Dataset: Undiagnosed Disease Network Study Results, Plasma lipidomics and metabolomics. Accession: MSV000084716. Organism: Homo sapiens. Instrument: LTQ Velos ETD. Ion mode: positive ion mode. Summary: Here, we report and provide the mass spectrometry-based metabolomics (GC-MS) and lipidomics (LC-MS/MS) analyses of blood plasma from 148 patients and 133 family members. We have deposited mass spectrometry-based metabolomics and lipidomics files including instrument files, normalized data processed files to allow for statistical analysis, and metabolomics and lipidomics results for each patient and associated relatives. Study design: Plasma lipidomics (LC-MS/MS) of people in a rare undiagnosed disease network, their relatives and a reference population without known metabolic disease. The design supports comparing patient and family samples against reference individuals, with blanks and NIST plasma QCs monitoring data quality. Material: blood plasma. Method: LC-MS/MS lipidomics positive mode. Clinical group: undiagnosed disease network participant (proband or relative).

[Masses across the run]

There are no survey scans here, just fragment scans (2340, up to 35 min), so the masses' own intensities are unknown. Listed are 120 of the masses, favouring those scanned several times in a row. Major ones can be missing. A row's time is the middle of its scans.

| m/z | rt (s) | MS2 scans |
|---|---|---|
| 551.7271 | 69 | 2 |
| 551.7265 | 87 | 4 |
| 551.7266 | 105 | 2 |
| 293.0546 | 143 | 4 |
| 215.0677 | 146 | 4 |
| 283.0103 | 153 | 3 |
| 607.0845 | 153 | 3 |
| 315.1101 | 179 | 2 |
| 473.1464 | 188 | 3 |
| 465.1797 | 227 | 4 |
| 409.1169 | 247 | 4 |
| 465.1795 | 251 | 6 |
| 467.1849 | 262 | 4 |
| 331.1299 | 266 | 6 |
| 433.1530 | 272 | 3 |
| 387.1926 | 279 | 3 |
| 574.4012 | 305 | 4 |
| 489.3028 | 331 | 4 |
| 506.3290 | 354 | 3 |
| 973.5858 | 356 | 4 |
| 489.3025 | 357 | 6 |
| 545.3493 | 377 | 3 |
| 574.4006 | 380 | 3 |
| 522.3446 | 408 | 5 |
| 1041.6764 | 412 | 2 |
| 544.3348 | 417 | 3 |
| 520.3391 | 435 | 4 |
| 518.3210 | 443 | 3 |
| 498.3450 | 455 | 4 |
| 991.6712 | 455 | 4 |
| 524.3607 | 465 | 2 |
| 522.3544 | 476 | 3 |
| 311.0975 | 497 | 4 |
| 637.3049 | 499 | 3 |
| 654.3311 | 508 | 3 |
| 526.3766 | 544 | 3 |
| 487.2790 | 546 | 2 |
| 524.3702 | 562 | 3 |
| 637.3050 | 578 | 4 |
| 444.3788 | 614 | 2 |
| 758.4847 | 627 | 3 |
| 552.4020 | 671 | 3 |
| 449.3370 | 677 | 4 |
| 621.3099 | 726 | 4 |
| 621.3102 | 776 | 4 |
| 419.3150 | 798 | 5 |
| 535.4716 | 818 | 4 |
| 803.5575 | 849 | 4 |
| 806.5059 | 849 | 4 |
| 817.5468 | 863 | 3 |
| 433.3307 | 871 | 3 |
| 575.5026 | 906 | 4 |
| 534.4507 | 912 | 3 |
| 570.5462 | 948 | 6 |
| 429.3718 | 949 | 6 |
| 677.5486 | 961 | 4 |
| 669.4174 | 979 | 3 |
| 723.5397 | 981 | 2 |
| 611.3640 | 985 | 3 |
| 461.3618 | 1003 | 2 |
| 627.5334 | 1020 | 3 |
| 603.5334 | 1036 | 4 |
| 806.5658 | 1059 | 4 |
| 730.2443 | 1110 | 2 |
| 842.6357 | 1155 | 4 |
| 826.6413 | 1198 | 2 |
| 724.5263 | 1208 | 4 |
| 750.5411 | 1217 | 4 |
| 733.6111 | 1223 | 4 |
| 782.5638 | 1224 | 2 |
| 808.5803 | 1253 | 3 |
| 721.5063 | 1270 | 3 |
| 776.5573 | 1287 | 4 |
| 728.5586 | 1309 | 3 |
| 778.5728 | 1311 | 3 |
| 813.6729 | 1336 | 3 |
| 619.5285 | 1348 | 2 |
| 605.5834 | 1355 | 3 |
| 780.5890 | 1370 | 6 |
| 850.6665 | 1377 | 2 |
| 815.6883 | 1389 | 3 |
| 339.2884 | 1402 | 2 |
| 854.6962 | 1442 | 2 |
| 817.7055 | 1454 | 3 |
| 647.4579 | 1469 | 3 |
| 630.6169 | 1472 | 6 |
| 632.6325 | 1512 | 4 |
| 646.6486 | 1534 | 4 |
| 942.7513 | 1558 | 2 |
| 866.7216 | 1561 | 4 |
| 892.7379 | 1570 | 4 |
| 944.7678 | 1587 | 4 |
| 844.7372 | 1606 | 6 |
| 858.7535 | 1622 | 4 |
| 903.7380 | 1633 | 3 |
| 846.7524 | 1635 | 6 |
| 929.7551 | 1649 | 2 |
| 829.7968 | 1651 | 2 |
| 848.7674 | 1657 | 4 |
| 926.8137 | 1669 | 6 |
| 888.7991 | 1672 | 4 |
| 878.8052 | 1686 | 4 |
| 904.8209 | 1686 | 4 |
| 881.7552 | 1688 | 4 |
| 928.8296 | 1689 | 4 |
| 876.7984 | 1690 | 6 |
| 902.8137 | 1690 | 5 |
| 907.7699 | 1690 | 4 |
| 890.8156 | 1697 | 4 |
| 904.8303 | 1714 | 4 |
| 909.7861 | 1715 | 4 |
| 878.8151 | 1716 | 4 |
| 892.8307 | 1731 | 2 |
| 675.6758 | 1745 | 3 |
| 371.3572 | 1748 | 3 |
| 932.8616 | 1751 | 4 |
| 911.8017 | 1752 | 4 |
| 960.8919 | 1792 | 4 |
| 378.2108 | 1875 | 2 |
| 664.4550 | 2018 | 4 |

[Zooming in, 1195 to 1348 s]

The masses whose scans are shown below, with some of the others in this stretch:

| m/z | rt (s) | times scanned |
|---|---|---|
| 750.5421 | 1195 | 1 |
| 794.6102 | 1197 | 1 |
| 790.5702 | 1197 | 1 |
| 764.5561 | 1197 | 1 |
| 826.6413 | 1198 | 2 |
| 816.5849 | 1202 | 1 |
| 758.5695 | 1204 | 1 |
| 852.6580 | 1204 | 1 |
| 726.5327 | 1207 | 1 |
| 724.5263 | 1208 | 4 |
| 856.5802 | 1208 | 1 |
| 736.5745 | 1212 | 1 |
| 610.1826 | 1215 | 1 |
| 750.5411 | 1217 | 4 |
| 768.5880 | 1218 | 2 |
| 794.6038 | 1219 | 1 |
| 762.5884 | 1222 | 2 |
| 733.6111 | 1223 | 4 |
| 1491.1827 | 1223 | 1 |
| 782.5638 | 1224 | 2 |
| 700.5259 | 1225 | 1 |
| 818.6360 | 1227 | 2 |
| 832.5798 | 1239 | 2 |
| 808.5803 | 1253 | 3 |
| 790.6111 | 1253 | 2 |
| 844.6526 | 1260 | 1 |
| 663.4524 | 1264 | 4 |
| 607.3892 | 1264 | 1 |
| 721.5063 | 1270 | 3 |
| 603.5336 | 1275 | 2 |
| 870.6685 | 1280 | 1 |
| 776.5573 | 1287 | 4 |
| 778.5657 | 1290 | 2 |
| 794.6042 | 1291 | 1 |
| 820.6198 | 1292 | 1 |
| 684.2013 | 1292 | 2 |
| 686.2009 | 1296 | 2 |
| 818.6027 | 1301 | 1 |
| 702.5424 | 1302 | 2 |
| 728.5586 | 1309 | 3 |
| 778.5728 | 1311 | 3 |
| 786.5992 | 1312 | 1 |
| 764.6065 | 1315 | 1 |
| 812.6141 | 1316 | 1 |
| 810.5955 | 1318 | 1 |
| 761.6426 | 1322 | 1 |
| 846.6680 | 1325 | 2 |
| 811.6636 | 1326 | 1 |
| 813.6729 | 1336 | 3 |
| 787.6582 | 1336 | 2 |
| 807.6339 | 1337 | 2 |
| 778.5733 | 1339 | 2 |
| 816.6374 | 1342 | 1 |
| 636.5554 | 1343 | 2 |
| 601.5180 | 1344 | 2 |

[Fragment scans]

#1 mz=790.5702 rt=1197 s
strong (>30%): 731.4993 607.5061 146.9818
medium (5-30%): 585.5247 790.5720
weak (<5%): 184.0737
Ion C44H82NNaO7P+, likely [M+Na]+ of C44H82NO7P; structure open. Confidence 0.77.
Peak assignments:
  146.9818 C2H5NaO4P+
  585.5247 C39H69O3+
  731.4993 C41H73NaO7P+ (loss of C3H9N)
  790.5720 C44H82NNaO7P+ (precursor)

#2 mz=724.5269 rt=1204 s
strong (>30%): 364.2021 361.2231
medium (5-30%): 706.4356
Tentatively the lipid PE 36:3 (C41H76NO8P, [M+H-H2O]+). Confidence 0.68.
Peak assignments:
  364.2021 C20H31NO3P+

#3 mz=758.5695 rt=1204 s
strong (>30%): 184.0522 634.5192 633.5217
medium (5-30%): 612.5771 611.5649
Best ion formula, uncertain: C42H81NO8P+. Confidence 0.66.
Peak assignments:
  633.5217 C36H74O6P+ (loss of C6H7NO2)
  634.5192 C35H73NO6P+ (loss of C7H8O2)

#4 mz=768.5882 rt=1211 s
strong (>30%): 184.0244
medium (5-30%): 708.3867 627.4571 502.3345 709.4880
Best ion formula, uncertain: C44H83NO7P+.

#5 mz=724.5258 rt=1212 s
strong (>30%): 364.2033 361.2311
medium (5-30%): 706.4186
Best ion formula, uncertain: C41H75NO7P+. This scan alone may not settle the call. Confidence 0.79.
Peak assignments:
  364.2033 C20H31NO3P+

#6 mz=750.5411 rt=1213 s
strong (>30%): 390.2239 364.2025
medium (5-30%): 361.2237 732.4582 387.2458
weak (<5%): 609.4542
Best ion formula, uncertain: C43H77NO7P+. This scan alone may not settle the call.

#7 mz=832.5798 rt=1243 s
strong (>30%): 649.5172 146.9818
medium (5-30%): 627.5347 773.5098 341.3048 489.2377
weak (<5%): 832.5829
Tentatively the lipid PC 38:4 (C46H84NO8P, [M+Na]+). Confidence 0.50.
Peak assignments:
  146.9818 C2H5NaO4P+
  341.3048 C21H41O3+
  489.2377 C25H39NaO6P+
  627.5347 C41H71O4+
  773.5098 C43H75NaO8P+ (loss of C3H9N)
  832.5829 C46H84NNaO8P+ (precursor)

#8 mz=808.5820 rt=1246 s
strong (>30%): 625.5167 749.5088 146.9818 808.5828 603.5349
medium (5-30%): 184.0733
Best ion formula, uncertain: C44H84NNaO8P+. Confidence 0.64. Likely class: Glycerophospholipids.
Peak assignments:
  146.9818 C2H5NaO4P+
  603.5349 C39H71O4+
  749.5088 C41H75NaO8P+ (loss of C3H9N)
  808.5828 C44H84NNaO8P+ (precursor)

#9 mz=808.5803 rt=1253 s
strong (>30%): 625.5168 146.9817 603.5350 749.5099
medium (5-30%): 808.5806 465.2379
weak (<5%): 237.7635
Best ion formula, uncertain: C44H84NNaO8P+. Confidence 0.64.
Peak assignments:
  146.9817 C2H5NaO4P+
  465.2379 C23H39NaO6P+
  603.5350 C39H71O4+
  749.5099 C41H75NaO8P+ (loss of C3H9N)
  808.5806 C44H84NNaO8P+ (precursor)

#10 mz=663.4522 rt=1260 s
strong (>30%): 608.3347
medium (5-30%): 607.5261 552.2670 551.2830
The ion is C42H64O4P+. This scan alone may not settle the call. Some main peaks are unassigned, so the spectrum may be mixed.

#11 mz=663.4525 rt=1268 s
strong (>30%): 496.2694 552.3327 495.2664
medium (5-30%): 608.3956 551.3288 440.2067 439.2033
[M+H]+ of C42H63O4P, probably Tris(2,4-di-tert-butylphenyl)phosphate, CC(C)(C)c1ccc(OP(=O)(Oc2ccc(C(C)(C)C)cc2C(C)(C)C)Oc2ccc(C(C)(C)C)cc2C(C)(C)C)c(C(C)(C)C)c1.

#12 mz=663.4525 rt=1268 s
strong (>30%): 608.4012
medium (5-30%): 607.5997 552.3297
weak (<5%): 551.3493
The ion is C42H64O4P+. This scan alone may not settle the call.

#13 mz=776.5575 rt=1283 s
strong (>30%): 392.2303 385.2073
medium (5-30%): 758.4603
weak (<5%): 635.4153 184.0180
The ion is C45H79NO7P+. This scan alone may not settle the call.

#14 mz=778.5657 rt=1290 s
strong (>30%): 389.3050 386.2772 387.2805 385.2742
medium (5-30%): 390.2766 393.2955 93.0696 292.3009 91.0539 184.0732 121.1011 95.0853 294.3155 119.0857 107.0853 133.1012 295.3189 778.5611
Best ion formula, uncertain: C45H79NO7P+. The selected precursor is its M+2 isotope peak. Confidence 0.55.

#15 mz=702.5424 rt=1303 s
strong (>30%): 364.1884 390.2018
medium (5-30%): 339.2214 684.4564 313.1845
Ion C39H77NO7P+, likely [M+H]+ of C39H76NO7P; structure open. Confidence 0.92. Likely class: Glycerophospholipids. This scan alone may not settle the call.
Peak assignments:
  364.1884 C16H31NO6P+

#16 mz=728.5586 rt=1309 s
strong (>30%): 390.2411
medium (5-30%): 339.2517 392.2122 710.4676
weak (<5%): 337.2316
Best ion formula, uncertain: C41H79NO7P+. Confidence 0.61.
Peak assignments:
  339.2517 C20H35O4+

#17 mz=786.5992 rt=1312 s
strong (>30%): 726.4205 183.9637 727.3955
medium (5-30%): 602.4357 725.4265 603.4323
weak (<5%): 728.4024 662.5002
Best ion formula, uncertain: C44H85NO8P+. Some main peaks are unassigned, so the spectrum may be mixed.

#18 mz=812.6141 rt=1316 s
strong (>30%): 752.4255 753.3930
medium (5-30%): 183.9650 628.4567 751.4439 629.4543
Best ion formula, uncertain: C46H87NO8P+. Some main peaks are unassigned, so the spectrum may be mixed.

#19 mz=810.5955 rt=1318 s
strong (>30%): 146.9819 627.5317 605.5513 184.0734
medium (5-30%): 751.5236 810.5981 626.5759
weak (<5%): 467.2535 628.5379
The ion is C44H86NNaO8P+. This scan alone may not settle the call. Confidence 0.92.
Peak assignments:
  146.9819 C2H5NaO4P+
  467.2535 C23H41NaO6P+
  605.5513 C39H73O4+
  627.5317 C39H72NaO4+ (loss of C5H14NO4P)
  751.5236 C41H77NaO8P+ (loss of C3H9N)
  810.5981 C44H86NNaO8P+ (precursor)

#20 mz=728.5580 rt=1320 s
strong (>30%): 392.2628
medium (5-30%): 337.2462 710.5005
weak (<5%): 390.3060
Best ion formula, uncertain: C41H79NO7P+. This scan alone may not settle the call. Confidence 0.79.

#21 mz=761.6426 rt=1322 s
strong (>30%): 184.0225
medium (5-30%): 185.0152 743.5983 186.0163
Best ion formula, uncertain: C43H88N2O6P+. The selected precursor is its M+2 isotope peak.

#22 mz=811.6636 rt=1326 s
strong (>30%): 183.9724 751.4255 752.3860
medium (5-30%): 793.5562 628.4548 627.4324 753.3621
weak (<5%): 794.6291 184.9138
Best ion formula, uncertain: C47H92N2O6P+. This scan alone may not settle the call. Some main peaks are unassigned, so the spectrum may be mixed.

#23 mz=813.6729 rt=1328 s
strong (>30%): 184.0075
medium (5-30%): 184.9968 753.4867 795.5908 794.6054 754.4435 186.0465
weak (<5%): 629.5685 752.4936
Tentatively the lipid SM 42:3;O2 (C47H91N2O6P, [M+H]+). The selected precursor is its M+2 isotope peak. Confidence 0.60.

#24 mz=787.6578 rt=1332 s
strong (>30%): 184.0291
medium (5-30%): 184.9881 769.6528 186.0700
Tentatively the lipid SM 40:2;O2 (C45H90N2O6P, [M]+). The selected precursor is its M+2 isotope peak. Confidence 0.51.

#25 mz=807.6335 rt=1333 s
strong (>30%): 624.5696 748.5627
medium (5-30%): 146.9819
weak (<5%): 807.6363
Tentatively the lipid SM 40:2;O2 (C45H89N2O6P, [M+Na]+). Confidence 0.51.
Peak assignments:
  146.9819 C2H5NaO4P+
  748.5627 C42H80NNaO6P+ (loss of C3H9N)
  807.6363 C45H89N2NaO6P+ (precursor)

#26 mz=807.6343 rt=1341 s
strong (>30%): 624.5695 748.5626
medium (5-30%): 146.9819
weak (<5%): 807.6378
Tentatively the lipid SM 40:2;O2 (C45H89N2O6P, [M+Na]+). Confidence 0.51.
Peak assignments:
  146.9819 C2H5NaO4P+
  748.5626 C42H80NNaO6P+ (loss of C3H9N)
  807.6378 C45H89N2NaO6P+ (precursor)

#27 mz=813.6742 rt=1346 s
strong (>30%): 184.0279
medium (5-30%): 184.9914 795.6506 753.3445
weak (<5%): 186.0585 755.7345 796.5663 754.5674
Best ion formula, uncertain: C47H92N2O6P+. The selected precursor is its M+2 isotope peak. Confidence 0.52.

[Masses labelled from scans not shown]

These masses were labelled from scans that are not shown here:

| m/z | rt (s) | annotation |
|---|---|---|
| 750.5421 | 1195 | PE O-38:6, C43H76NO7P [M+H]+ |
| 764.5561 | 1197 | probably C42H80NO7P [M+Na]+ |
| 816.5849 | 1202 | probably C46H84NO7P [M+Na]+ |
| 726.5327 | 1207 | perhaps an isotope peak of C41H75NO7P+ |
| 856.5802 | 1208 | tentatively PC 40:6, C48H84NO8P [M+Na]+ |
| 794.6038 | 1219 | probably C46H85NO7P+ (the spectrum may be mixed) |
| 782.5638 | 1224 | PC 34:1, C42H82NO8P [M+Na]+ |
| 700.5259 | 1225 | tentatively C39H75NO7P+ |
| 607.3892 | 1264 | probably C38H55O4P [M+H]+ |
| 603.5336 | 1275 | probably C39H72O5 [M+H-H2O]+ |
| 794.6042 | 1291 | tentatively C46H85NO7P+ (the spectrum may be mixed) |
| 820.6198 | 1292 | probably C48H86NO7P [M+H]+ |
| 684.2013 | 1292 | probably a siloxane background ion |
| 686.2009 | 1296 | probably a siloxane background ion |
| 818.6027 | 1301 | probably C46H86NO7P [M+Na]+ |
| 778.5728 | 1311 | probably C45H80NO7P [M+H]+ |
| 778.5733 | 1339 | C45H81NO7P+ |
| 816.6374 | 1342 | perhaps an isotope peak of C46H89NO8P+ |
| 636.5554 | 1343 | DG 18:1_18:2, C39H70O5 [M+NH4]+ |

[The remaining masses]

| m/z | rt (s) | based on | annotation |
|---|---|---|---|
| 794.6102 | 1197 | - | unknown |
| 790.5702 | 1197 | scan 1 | probably C44H82NO7P [M+Na]+ |
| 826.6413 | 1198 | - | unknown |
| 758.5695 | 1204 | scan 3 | tentatively C42H81NO8P+ |
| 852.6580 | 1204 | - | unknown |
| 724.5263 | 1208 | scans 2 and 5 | tentatively PE 36:3, C41H76NO8P [M+H-H2O]+ |
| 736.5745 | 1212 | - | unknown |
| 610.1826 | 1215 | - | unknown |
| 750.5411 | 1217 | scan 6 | tentatively C43H77NO7P+ |
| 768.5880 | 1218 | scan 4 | tentatively C44H83NO7P+ |
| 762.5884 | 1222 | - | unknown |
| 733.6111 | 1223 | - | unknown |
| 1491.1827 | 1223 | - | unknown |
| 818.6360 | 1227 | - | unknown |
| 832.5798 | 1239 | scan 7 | tentatively PC 38:4, C46H84NO8P [M+Na]+ |
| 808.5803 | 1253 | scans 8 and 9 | tentatively C44H84NNaO8P+ |
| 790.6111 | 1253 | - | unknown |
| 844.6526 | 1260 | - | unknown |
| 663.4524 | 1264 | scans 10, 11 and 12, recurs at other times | likely Tris(2,4-di-tert-butylphenyl)phosphate, C42H63O4P [M+H]+, usually a lab contaminant (perhaps background, or a peak's tail) |
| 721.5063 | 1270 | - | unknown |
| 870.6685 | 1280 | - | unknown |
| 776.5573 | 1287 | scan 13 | probably C45H79NO7P+ |
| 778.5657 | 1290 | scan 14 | perhaps an isotope peak of C45H79NO7P+ |
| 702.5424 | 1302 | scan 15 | probably C39H76NO7P [M+H]+ |
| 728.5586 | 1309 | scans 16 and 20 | tentatively C41H79NO7P+ |
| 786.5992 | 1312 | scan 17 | tentatively C44H85NO8P+ (the spectrum may be mixed) |
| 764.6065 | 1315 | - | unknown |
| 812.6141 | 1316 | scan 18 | tentatively C46H87NO8P+ (the spectrum may be mixed) |
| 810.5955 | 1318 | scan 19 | probably C44H86NNaO8P+ |
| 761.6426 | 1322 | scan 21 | perhaps an isotope peak of C43H88N2O6P+ |
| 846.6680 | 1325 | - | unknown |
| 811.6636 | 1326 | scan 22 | tentatively C47H92N2O6P+ (the spectrum may be mixed) |
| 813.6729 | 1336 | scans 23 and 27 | perhaps an isotope peak of C47H92N2O6P+ |
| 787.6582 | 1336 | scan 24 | perhaps an isotope peak of C45H90N2O6P+ |
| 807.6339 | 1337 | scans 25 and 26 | tentatively SM 40:2;O2, C45H89N2O6P [M+Na]+ |
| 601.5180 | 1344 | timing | probably [M+H-H2O]+ of the molecule that gives 636.5554 (DG 18:1_18:2) |

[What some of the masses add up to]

- At 1343 s, 2 masses probably come from one molecule, DG 18:1_18:2 (C39H70O5): 636.5554 [M+NH4]+ and 601.5180 [M+H-H2O]+.